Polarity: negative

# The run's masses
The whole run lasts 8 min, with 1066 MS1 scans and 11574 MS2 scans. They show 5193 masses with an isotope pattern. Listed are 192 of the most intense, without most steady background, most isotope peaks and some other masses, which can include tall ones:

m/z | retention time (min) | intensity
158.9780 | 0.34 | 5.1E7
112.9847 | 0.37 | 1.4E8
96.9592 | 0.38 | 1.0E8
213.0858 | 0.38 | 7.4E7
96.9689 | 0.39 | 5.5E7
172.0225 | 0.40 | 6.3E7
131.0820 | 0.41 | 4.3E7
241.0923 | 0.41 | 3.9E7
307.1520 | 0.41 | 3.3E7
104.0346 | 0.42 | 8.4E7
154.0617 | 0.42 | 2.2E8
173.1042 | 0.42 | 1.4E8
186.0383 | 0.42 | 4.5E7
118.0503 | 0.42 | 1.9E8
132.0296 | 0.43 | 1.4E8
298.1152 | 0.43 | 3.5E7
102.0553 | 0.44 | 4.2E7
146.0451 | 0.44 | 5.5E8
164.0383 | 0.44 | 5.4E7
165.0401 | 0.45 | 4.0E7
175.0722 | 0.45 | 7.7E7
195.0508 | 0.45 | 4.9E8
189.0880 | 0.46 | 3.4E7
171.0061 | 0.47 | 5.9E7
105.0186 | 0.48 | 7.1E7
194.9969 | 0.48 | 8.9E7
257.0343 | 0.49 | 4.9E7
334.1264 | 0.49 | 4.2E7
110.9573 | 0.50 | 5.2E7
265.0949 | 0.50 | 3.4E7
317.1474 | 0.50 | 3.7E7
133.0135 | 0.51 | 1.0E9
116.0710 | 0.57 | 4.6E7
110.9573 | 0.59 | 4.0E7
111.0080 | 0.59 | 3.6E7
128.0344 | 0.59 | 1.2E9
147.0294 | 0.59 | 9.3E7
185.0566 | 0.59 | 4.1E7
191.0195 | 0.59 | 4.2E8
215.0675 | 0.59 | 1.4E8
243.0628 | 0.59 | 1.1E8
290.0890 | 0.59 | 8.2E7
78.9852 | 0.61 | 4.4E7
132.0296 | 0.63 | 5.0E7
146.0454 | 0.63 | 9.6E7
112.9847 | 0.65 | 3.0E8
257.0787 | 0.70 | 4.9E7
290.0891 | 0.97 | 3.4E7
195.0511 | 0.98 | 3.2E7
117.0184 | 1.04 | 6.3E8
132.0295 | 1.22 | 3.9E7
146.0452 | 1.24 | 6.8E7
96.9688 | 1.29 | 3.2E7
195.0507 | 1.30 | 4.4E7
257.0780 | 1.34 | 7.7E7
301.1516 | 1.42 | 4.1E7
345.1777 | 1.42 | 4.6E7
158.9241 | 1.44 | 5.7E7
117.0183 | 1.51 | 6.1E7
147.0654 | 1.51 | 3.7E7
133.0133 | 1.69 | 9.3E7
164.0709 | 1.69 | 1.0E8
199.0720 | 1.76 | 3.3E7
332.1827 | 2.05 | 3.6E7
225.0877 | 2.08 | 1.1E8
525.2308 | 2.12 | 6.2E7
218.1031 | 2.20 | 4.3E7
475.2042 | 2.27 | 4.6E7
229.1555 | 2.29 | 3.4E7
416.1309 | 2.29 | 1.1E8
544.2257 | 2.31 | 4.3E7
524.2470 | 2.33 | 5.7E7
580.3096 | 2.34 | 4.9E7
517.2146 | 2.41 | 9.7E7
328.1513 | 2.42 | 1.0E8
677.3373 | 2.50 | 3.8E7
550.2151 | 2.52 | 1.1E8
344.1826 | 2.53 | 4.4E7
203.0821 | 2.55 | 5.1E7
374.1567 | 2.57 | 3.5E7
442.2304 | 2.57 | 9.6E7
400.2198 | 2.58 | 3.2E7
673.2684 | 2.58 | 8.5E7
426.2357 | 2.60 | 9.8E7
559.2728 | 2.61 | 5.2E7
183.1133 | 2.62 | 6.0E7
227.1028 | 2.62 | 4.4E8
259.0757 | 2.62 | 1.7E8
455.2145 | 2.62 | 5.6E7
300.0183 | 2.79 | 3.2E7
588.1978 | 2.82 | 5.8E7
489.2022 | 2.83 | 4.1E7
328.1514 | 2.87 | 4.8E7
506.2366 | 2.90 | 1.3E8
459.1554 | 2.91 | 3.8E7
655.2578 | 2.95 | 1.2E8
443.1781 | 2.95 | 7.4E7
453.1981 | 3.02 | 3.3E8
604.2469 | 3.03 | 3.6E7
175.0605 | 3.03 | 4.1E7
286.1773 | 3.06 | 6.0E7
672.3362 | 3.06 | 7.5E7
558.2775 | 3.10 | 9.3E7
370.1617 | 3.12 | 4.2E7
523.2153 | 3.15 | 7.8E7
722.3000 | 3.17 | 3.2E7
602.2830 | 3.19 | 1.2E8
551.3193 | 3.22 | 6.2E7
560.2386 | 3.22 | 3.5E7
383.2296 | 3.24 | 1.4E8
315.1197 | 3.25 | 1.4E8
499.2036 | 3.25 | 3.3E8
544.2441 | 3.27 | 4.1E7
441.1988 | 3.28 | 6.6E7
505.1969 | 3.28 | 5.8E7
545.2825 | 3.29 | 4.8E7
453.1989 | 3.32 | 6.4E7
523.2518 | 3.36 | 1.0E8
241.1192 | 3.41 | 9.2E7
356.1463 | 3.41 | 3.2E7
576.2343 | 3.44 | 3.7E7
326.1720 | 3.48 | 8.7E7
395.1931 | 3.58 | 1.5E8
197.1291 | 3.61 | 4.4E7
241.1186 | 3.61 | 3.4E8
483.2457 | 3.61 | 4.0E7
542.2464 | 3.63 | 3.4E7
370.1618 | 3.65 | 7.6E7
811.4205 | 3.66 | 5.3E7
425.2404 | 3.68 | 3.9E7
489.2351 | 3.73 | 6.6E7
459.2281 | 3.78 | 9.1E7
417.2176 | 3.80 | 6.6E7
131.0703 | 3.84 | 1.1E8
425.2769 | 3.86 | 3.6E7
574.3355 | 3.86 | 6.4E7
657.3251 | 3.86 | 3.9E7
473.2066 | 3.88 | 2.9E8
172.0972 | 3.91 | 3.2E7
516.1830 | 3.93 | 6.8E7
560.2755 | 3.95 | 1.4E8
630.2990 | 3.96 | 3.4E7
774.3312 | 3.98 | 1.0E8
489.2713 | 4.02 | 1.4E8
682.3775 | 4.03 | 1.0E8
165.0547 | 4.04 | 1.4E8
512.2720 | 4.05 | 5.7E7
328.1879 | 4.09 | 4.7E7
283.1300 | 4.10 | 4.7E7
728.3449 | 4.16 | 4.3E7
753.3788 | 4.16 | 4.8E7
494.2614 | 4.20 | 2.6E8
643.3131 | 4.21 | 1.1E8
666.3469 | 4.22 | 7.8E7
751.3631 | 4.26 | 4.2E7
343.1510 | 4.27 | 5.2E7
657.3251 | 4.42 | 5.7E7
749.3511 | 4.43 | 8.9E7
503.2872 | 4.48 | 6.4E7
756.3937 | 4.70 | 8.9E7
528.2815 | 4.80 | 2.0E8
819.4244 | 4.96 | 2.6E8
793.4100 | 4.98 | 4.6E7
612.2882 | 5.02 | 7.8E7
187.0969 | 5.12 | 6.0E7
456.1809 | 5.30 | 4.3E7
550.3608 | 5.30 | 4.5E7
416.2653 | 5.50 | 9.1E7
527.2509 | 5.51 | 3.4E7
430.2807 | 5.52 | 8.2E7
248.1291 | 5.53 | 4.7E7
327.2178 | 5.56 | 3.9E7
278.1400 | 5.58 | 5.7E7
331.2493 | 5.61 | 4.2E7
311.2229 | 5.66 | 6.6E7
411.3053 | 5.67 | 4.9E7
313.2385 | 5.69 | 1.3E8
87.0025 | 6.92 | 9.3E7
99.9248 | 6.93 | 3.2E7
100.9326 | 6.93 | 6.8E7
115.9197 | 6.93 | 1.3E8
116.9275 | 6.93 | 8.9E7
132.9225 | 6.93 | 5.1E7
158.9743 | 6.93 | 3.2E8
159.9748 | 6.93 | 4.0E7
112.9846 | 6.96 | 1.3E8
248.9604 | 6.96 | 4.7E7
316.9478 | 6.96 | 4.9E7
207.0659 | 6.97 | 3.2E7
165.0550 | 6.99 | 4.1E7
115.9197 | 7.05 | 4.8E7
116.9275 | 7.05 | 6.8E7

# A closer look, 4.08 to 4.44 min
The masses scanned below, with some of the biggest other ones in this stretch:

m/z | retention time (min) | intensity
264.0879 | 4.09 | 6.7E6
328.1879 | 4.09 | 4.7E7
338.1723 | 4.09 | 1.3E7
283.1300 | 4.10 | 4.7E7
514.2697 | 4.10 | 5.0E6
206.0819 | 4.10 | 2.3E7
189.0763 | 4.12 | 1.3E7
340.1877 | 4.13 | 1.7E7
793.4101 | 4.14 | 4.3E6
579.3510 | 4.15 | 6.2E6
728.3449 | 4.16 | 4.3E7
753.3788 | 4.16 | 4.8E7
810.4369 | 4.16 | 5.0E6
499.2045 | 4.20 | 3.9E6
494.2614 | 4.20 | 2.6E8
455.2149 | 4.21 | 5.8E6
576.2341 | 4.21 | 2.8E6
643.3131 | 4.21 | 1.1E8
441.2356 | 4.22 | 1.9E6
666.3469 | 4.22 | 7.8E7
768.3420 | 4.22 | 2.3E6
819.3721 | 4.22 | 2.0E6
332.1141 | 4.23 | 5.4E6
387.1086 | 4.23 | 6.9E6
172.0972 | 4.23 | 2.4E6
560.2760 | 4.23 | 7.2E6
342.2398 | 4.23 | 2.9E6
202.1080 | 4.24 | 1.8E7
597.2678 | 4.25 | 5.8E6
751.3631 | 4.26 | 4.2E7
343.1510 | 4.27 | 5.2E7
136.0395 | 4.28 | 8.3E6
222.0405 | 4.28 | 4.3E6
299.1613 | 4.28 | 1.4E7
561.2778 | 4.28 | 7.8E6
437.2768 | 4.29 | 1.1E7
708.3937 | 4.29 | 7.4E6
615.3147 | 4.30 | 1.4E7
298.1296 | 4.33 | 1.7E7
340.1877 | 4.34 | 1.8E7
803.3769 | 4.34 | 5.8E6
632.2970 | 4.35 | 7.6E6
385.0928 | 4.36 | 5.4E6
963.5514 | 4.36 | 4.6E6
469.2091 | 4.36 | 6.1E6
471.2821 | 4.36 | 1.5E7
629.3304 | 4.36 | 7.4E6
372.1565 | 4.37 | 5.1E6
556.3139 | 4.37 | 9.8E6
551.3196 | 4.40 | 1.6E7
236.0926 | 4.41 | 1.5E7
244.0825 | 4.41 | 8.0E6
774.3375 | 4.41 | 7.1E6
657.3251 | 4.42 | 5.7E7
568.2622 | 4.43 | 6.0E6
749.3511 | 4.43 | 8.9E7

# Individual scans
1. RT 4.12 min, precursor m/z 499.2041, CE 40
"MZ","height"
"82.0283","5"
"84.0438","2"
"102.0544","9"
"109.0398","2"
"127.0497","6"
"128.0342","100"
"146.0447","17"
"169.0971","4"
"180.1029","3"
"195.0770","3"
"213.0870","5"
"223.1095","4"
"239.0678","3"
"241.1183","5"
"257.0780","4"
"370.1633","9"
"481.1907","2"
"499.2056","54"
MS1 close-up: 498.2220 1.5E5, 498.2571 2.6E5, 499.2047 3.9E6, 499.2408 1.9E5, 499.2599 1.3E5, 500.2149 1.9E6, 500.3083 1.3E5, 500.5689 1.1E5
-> Small ions: 128.0342 C5H6NO3-, 102.0544 C4H8NO2-. Candidate ion formulas, none certain: C21H31N4O10-, score 0.23.

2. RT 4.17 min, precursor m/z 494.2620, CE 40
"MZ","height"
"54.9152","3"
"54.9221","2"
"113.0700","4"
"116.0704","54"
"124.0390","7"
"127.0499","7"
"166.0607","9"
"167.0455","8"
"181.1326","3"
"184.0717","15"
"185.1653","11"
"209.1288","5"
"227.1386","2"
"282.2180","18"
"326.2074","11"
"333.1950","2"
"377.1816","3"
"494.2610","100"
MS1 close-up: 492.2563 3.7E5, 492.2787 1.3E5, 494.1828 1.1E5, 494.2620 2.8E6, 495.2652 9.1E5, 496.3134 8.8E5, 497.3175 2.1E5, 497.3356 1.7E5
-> Likely formula C23H37N5O7 ([M-H]-, ion C23H36N5O7-).
Peak formulas, by exact mass:
494.2610 = precursor
377.1816 = C18H25N4O5- (C5H11NO2 lost)
333.1950 = C22H25N2O-
227.1386 = C11H19N2O3-
209.1288 = C11H17N2O2-
185.1653 = C10H21N2O-
184.0717 = C7H10N3O3-
181.1326 = C10H17N2O-
167.0455 = C7H7N2O3-
166.0607 = C7H8N3O2-
127.0499 = C5H7N2O2-
124.0390 = C6H6NO2-
116.0704 = C5H10NO2-

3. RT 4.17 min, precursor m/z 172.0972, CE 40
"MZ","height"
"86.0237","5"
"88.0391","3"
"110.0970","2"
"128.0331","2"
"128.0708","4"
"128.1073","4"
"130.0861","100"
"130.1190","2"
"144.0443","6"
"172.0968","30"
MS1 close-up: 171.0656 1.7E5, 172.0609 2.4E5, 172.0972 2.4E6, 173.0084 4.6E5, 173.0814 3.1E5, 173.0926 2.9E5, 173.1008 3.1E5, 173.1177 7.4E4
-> Likely formula C8H15NO3 ([M-H]-, ion C8H14NO3-). Class: Carboxylic acids and derivatives.
Ranked candidates for C8H15NO3 [M-H]-:
N-acetyl-l-leucine, CC(=O)NC(CC(C)C)C(=O)O, p=0.18
N-Acetyl-allo-isoleucine, CCC(C)C(NC(C)=O)C(=O)O, p=0.07
N-acetyl-d-norleucine, CCCCC(NC(C)=O)C(=O)O, p=0.04
other, p=0.71
Peak formulas, by exact mass:
172.0968 = precursor
130.0861 = C6H12NO2- (C2H2O lost)
86.0237 = C3H4NO2- (C5H10O lost)

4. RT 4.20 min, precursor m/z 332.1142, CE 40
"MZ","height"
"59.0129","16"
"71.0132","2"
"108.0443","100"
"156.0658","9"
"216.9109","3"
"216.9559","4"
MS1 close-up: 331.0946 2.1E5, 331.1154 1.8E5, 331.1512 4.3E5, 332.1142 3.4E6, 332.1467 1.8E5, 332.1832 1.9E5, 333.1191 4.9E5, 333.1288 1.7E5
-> Candidate ion formulas, none certain: C17H18NO6-, score 0.83. If right, neutral C17H19NO6, [M-H]-. Assuming C17H18NO6-: fragment formulas: 156.0658 C7H10NO3-, 108.0443 C6H6NO-, 59.0129 C2H3O2-.

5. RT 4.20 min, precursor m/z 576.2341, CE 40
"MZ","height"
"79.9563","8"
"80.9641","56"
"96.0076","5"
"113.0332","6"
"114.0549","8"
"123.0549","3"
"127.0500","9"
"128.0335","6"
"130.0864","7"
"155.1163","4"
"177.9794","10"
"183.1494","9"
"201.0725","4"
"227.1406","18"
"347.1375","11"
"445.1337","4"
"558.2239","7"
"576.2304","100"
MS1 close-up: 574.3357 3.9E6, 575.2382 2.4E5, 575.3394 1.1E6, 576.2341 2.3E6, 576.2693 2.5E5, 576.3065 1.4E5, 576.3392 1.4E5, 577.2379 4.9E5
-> Small ions: 114.0549 C5H8NO2-.

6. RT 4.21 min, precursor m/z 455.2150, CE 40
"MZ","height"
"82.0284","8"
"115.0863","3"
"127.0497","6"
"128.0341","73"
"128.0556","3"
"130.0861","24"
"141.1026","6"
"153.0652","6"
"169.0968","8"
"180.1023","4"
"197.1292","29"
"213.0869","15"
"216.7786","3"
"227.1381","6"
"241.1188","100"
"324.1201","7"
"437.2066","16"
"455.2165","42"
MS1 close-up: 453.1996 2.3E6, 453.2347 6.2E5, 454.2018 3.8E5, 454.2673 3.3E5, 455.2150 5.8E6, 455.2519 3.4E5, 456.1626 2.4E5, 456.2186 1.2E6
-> Likely formula C18H28N4O6 ([M+CH3COO]-, ion C20H31N4O8-). Another ion of the same compound would help confirm this.
Peak formulas, by exact mass:
324.1201 = C19H18NO4-
241.1188 = C11H17N2O4-
227.1381 = C11H19N2O3-
213.0869 = C9H13N2O4-
197.1292 = C10H17N2O2-
169.0968 = C8H13N2O2-
153.0652 = C7H9N2O2-
141.1026 = C7H13N2O-
130.0861 = C6H12NO2-
128.0341 = C5H6NO3-
127.0497 = C5H7N2O2-
82.0284 = C4H4NO-

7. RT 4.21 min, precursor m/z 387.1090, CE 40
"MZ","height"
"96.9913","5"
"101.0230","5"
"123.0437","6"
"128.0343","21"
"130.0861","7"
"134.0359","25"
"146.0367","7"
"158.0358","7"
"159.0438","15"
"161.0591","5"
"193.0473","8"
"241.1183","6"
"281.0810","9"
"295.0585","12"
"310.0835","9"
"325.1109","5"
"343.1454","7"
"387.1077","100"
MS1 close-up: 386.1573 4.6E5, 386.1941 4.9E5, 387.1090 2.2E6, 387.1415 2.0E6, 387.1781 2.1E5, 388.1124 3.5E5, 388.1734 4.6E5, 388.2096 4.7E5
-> Composition C20H19O8-; not identified further.
Peak formulas, by exact mass:
387.1077 = precursor
295.0585 = C17H11O5- (C3H8O3 lost)
281.0810 = C17H13O4- (C3H6O4 lost)
193.0473 = C10H9O4- (C10H10O4 lost)
161.0591 = C10H9O2-
159.0438 = C10H7O2-
123.0437 = C7H7O2-
101.0230 = C4H5O3-
96.9913 = C4HO3-

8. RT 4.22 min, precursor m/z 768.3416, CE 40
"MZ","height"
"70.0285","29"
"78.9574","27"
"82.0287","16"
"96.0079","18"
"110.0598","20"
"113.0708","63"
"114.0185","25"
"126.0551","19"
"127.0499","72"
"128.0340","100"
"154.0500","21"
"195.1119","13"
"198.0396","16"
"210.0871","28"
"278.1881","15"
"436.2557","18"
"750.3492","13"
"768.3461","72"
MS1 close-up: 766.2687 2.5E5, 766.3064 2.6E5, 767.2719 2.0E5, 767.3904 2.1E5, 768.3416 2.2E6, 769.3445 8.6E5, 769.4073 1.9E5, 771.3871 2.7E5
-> Small ions: 128.0340 C5H6NO3-, 114.0185 C4H4NO3-, 113.0708 C5H9N2O-, 70.0285 C3H4NO-.

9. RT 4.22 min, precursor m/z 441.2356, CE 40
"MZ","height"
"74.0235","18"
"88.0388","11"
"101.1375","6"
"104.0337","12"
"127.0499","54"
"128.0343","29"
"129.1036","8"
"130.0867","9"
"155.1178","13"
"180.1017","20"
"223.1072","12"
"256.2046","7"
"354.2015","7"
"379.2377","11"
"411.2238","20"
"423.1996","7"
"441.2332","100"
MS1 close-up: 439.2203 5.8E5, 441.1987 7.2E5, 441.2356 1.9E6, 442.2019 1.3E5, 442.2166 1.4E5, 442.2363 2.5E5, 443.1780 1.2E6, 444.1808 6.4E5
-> Precursor loses CH2O to 411.2238. Small ions: 129.1036 C6H13N2O-, 128.0343 C5H6NO3-, 104.0337 C3H6NO3-, 88.0388 C3H6NO2-, 74.0235 C2H4NO2-. Candidate ion formulas, none certain: C20H33N4O7-, score 0.20.

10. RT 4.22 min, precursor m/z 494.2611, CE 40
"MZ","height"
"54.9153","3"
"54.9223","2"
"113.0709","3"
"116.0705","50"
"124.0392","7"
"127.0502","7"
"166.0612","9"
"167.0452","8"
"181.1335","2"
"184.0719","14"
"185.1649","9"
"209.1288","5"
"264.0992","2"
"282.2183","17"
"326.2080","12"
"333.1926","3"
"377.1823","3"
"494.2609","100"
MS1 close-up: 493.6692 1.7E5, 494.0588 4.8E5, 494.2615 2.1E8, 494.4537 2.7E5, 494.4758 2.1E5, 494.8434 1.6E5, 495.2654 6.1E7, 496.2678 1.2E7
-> Likely formula C23H37N5O7 ([M-H]-, ion C23H36N5O7-).
Peak formulas, by exact mass:
494.2609 = precursor
209.1288 = C11H17N2O2-
185.1649 = C10H21N2O-
184.0719 = C7H10N3O3-
181.1335 = C10H17N2O-
167.0452 = C7H7N2O3-
166.0612 = C7H8N3O2-
127.0502 = C5H7N2O2-
124.0392 = C6H6NO2-
116.0705 = C5H10NO2-
113.0709 = C5H9N2O-

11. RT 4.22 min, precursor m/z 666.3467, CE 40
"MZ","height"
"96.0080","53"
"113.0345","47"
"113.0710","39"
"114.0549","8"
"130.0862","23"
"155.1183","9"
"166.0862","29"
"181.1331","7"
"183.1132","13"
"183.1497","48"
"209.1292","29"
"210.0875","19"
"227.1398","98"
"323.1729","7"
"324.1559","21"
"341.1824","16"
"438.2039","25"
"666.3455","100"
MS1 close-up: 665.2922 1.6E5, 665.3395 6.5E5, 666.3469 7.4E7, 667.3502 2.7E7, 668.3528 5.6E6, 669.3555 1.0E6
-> Likely formula C30H49N7O10 ([M-H]-, ion C30H48N7O10-).
Peak formulas, by exact mass:
666.3455 = precursor
323.1729 = C20H23N2O2-
227.1398 = C11H19N2O3-
210.0875 = C9H12N3O3-
209.1292 = C11H17N2O2-
183.1497 = C10H19N2O-
183.1132 = C9H15N2O2-
181.1331 = C10H17N2O-
166.0862 = C9H12NO2-
155.1183 = C8H15N2O-
130.0862 = C6H12NO2-
114.0549 = C5H8NO2-
113.0710 = C5H9N2O-
113.0345 = C4H5N2O2-
96.0080 = C4H2NO2-

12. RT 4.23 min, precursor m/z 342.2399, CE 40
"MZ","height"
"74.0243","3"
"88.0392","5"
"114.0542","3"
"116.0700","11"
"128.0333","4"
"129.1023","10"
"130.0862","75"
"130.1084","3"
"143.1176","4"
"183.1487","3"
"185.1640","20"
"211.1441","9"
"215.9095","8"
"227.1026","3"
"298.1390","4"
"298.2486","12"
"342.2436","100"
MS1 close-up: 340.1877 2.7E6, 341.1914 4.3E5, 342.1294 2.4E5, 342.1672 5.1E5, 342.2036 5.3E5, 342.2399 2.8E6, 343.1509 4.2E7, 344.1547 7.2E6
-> Precursor loses CO2 to 298.2486. Candidate ion formulas, none certain: C17H32N3O4-, score 0.87. If right, neutral C17H33N3O4, [M-H]-. Assuming C17H32N3O4-: peaks explained: 298.2486 C16H32N3O2-, 211.1441 C11H19N2O2-, 185.1640 C10H21N2O-, 143.1176 C7H15N2O-, 130.0862 C6H12NO2-, 129.1023 C6H13N2O-, 128.0333 C5H6NO3-, 116.0700 C5H10NO2-, 88.0392 C3H6NO2-, 74.0243 C2H4NO2-.

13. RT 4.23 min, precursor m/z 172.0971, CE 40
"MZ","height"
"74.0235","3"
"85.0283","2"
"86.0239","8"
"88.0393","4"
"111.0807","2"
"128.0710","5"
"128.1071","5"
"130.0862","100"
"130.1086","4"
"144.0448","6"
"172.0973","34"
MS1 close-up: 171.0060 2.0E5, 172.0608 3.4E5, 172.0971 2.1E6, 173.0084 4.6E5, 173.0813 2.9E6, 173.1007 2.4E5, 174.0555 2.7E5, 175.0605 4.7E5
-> Likely formula C8H15NO3 ([M-H]-, ion C8H14NO3-).
Ranked candidates for C8H15NO3 [M-H]-:
N-acetyl-l-leucine, CC(=O)NC(CC(C)C)C(=O)O, p=0.18
N-Acetyl-allo-isoleucine, CCC(C)C(NC(C)=O)C(=O)O, p=0.07
N-acetyl-d-norleucine, CCCCC(NC(C)=O)C(=O)O, p=0.04
other, p=0.71
Peak formulas, by exact mass:
172.0973 = precursor
130.0862 = C6H12NO2- (C2H2O lost)
128.1071 = C7H14NO- (CO2 lost)
128.0710 = C6H10NO2- (C2H4O lost)
86.0239 = C3H4NO2- (C5H10O lost)

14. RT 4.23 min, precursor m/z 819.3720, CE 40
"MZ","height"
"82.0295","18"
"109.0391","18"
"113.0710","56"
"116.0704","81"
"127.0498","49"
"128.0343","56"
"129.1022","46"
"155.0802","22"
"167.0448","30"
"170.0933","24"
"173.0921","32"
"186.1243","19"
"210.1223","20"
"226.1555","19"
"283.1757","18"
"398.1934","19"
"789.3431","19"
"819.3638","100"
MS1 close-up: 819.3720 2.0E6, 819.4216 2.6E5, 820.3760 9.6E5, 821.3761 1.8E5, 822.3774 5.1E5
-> Small ions: 128.0343 C5H6NO3-, 116.0704 C5H10NO2-, 113.0710 C5H9N2O-, 82.0295 C4H4NO-.

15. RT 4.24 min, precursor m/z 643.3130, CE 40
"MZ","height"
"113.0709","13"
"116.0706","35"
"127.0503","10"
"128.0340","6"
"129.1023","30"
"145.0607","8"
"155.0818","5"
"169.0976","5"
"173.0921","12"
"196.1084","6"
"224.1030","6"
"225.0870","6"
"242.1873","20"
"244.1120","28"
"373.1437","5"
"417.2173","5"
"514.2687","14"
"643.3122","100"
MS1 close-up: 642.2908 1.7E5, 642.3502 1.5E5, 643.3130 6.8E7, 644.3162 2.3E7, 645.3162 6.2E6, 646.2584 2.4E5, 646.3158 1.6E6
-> Best ion formula, uncertain: C28H47N6O9S-.
Ranked candidates for C28H48N6O9S [M-H]-:
CCC(C)C(NC(=O)C(CCSC)NC(=O)C1CCCN1C(=O)C(N)CCC(=O)O)C(=O)NCC(=O)NC(C(=O)O)C(C)C, p=0.19
other, p=0.81
Peak formulas, by exact mass:
643.3122 = precursor
224.1030 = C10H14N3O3-
196.1084 = C9H14N3O2-
173.0921 = C7H13N2O3-
169.0976 = C8H13N2O2-
155.0818 = C7H11N2O2-
145.0607 = C5H9N2O3-
129.1023 = C6H13N2O-
128.0340 = C5H6NO3-
127.0503 = C5H7N2O2-
116.0706 = C5H10NO2-
113.0709 = C5H9N2O-

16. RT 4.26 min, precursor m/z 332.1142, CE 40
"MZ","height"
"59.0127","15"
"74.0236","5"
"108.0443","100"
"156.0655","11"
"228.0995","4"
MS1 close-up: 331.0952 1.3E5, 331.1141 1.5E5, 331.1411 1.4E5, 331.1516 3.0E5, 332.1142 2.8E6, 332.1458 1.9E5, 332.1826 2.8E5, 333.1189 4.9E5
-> Candidate ion formulas, none certain: C17H18NO6-, score 0.90. If right, neutral C17H19NO6, [M-H]-. Assuming C17H18NO6-: assigned ions: 228.0995 C14H14NO2-, 156.0655 C7H10NO3-, 108.0443 C6H6NO-, 74.0236 C2H4NO2-, 59.0127 C2H3O2-.

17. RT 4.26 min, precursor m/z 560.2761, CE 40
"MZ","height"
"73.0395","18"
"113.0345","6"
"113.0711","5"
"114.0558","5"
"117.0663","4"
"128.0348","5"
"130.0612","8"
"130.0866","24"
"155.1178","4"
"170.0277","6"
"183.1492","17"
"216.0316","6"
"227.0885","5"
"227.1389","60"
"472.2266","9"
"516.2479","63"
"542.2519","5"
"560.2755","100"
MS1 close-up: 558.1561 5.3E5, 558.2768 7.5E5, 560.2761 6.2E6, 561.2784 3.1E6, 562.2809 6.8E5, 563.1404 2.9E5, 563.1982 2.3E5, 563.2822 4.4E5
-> Best ion formula, uncertain: C24H42N5O8S-.
Peak formulas, by exact mass:
560.2755 = precursor
516.2479 = C22H38N5O7S- (C2H4O lost)
227.1389 = C11H19N2O3-
183.1492 = C10H19N2O-
155.1178 = C8H15N2O-
130.0866 = C6H12NO2-
130.0612 = C4H8N3O2-
128.0348 = C5H6NO3-
117.0663 = C4H9N2O2-
114.0558 = C5H8NO2-
113.0711 = C5H9N2O-
113.0345 = C4H5N2O2-
73.0395 = C2H5N2O-

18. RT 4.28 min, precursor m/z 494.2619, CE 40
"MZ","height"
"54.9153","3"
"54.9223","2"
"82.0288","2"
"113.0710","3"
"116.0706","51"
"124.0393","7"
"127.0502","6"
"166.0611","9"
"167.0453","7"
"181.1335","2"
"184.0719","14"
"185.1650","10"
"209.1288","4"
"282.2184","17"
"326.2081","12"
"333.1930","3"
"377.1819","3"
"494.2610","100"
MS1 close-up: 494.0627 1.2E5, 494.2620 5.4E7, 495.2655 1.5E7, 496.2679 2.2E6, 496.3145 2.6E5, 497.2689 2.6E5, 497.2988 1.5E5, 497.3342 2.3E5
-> Likely formula C23H37N5O7 ([M-H]-, ion C23H36N5O7-).
Peak formulas, by exact mass:
494.2610 = precursor
209.1288 = C11H17N2O2-
185.1650 = C10H21N2O-
184.0719 = C7H10N3O3-
181.1335 = C10H17N2O-
167.0453 = C7H7N2O3-
166.0611 = C7H8N3O2-
127.0502 = C5H7N2O2-
124.0393 = C6H6NO2-
116.0706 = C5H10NO2-
113.0710 = C5H9N2O-

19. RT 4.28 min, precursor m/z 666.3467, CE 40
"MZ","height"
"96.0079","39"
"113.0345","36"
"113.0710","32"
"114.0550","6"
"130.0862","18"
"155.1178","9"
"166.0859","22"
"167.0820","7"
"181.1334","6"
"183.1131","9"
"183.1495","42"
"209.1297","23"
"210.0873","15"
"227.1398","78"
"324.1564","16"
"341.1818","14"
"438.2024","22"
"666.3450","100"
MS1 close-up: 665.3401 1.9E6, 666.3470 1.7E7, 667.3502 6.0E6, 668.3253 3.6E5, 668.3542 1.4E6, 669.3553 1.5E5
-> Composition C30H48N7O10-; not identified further.
Peak formulas, by exact mass:
666.3450 = precursor
438.2024 = C17H32N3O10-
227.1398 = C11H19N2O3-
210.0873 = C9H12N3O3-
183.1495 = C10H19N2O-
183.1131 = C9H15N2O2-
181.1334 = C10H17N2O-
167.0820 = C8H11N2O2-
166.0859 = C9H12NO2-
155.1178 = C8H15N2O-
130.0862 = C6H12NO2-
114.0550 = C5H8NO2-
113.0710 = C5H9N2O-
113.0345 = C4H5N2O2-
96.0079 = C4H2NO2-

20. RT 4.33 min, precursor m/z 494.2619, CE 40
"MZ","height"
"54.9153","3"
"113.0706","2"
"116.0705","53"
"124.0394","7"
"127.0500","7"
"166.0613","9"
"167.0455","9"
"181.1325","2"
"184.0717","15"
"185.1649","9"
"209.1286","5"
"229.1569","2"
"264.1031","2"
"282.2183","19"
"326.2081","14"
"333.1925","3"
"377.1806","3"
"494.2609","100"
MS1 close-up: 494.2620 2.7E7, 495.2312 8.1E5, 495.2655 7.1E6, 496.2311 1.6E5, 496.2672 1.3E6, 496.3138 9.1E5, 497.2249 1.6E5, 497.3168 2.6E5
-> Likely formula C23H37N5O7 ([M-H]-, ion C23H36N5O7-).
Peak formulas, by exact mass:
494.2609 = precursor
377.1806 = C18H25N4O5- (C5H11NO2 lost)
209.1286 = C11H17N2O2-
185.1649 = C10H21N2O-
184.0717 = C7H10N3O3-
181.1325 = C10H17N2O-
167.0455 = C7H7N2O3-
166.0613 = C7H8N3O2-
127.0500 = C5H7N2O2-
124.0394 = C6H6NO2-
116.0705 = C5H10NO2-
113.0706 = C5H9N2O-

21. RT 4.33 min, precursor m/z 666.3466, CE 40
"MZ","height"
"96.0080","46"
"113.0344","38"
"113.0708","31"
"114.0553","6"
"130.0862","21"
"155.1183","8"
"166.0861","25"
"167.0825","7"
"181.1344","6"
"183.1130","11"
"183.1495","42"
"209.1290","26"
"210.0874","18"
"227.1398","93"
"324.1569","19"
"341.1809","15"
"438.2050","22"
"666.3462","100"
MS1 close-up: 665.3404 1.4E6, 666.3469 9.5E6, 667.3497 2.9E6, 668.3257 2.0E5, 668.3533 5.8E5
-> Likely formula C30H49N7O10 ([M-H]-, ion C30H48N7O10-).
Peak formulas, by exact mass:
666.3462 = precursor
227.1398 = C11H19N2O3-
210.0874 = C9H12N3O3-
209.1290 = C11H17N2O2-
183.1495 = C10H19N2O-
183.1130 = C9H15N2O2-
181.1344 = C10H17N2O-
167.0825 = C8H11N2O2-
166.0861 = C9H12NO2-
155.1183 = C8H15N2O-
130.0862 = C6H12NO2-
114.0553 = C5H8NO2-
113.0708 = C5H9N2O-
113.0344 = C4H5N2O2-
96.0080 = C4H2NO2-

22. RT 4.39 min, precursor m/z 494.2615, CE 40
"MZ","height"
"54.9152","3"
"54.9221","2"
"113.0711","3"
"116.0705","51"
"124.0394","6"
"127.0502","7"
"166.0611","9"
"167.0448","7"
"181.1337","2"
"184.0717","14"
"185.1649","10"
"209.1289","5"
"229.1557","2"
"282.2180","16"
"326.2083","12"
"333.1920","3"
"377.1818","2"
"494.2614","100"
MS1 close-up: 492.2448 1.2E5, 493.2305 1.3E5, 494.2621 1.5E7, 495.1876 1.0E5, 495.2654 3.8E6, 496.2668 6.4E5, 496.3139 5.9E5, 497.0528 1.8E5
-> Likely formula C23H37N5O7 ([M-H]-, ion C23H36N5O7-).
Peak formulas, by exact mass:
494.2614 = precursor
377.1818 = C18H25N4O5- (C5H11NO2 lost)
209.1289 = C11H17N2O2-
185.1649 = C10H21N2O-
184.0717 = C7H10N3O3-
167.0448 = C7H7N2O3-
166.0611 = C7H8N3O2-
127.0502 = C5H7N2O2-
124.0394 = C6H6NO2-
116.0705 = C5H10NO2-
113.0711 = C5H9N2O-

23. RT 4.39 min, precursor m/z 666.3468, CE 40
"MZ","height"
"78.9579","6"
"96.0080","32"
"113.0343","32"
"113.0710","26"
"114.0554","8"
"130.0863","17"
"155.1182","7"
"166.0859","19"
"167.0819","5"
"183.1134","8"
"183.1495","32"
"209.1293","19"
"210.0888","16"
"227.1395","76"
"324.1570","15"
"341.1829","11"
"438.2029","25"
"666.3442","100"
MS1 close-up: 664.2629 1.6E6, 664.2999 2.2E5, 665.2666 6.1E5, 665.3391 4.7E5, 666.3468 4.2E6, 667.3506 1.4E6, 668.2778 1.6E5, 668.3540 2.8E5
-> Composition C30H48N7O10-; not identified further.
Peak formulas, by exact mass:
666.3442 = precursor
438.2029 = C17H32N3O10-
227.1395 = C11H19N2O3-
209.1293 = C11H17N2O2-
183.1495 = C10H19N2O-
183.1134 = C9H15N2O2-
167.0819 = C8H11N2O2-
166.0859 = C9H12NO2-
155.1182 = C8H15N2O-
130.0863 = C6H12NO2-
114.0554 = C5H8NO2-
113.0710 = C5H9N2O-
113.0343 = C4H5N2O2-
96.0080 = C4H2NO2-

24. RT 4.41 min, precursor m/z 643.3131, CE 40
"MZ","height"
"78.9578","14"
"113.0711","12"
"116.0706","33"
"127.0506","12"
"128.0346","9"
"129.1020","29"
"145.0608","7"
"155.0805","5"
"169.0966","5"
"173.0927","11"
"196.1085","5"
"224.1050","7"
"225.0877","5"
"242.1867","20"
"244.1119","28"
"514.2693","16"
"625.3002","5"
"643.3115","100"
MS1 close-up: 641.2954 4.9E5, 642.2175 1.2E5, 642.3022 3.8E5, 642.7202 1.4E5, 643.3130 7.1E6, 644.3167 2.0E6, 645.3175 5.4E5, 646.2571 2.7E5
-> Best ion formula, uncertain: C28H47N6O9S-.
Ranked candidates for C28H48N6O9S [M-H]-:
CCC(C)C(NC(=O)C(CCSC)NC(=O)C1CCCN1C(=O)C(N)CCC(=O)O)C(=O)NCC(=O)NC(C(=O)O)C(C)C, p=0.20
other, p=0.80
Peak formulas, by exact mass:
643.3115 = precursor
625.3002 = C28H45N6O8S- (H2O lost)
196.1085 = C9H14N3O2-
173.0927 = C7H13N2O3-
169.0966 = C8H13N2O2-
155.0805 = C7H11N2O2-
145.0608 = C5H9N2O3-
129.1020 = C6H13N2O-
128.0346 = C5H6NO3-
127.0506 = C5H7N2O2-
116.0706 = C5H10NO2-
113.0711 = C5H9N2O-

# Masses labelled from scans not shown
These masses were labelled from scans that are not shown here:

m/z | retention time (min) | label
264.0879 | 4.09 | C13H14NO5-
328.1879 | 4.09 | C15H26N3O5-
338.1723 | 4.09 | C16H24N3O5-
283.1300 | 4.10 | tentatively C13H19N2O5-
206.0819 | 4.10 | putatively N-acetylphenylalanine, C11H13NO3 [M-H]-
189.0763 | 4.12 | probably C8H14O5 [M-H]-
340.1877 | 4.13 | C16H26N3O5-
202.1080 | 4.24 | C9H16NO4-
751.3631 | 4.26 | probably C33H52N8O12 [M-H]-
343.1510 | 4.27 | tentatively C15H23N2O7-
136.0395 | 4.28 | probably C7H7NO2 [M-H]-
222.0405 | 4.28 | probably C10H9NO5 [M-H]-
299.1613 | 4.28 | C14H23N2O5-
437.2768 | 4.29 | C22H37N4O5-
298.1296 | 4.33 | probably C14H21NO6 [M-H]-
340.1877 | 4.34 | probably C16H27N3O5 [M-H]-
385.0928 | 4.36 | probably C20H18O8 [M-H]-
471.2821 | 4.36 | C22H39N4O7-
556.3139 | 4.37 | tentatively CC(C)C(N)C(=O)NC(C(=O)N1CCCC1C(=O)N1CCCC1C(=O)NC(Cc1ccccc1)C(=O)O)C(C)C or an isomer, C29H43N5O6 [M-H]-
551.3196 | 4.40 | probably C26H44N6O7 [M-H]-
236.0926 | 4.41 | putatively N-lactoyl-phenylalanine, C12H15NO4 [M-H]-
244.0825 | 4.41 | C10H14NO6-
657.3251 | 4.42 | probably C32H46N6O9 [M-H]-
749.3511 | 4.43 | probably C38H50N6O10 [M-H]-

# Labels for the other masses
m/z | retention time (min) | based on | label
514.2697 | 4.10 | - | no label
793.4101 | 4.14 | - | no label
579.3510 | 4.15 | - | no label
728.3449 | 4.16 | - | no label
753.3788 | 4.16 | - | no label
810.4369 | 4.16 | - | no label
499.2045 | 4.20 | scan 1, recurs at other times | no label (perhaps background, or a peak's tail)
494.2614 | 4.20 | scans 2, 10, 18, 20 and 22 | probably C23H37N5O7 [M-H]-
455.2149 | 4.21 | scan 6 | probably C18H28N4O6 [M+CH3COO]-
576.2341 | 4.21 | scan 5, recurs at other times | no label (perhaps background, or a peak's tail)
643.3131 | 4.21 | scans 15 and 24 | tentatively C28H47N6O9S-
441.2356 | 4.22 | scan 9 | no label
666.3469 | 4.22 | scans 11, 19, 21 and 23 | probably C30H49N7O10 [M-H]-
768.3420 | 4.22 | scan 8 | no label
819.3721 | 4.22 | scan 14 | no label
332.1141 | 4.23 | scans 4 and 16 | no label
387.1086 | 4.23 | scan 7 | C20H19O8-
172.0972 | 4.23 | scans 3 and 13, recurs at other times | probably C8H15NO3 [M-H]- (perhaps background, or a peak's tail)
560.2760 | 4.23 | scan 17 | tentatively C24H42N5O8S-
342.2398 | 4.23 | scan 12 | no label
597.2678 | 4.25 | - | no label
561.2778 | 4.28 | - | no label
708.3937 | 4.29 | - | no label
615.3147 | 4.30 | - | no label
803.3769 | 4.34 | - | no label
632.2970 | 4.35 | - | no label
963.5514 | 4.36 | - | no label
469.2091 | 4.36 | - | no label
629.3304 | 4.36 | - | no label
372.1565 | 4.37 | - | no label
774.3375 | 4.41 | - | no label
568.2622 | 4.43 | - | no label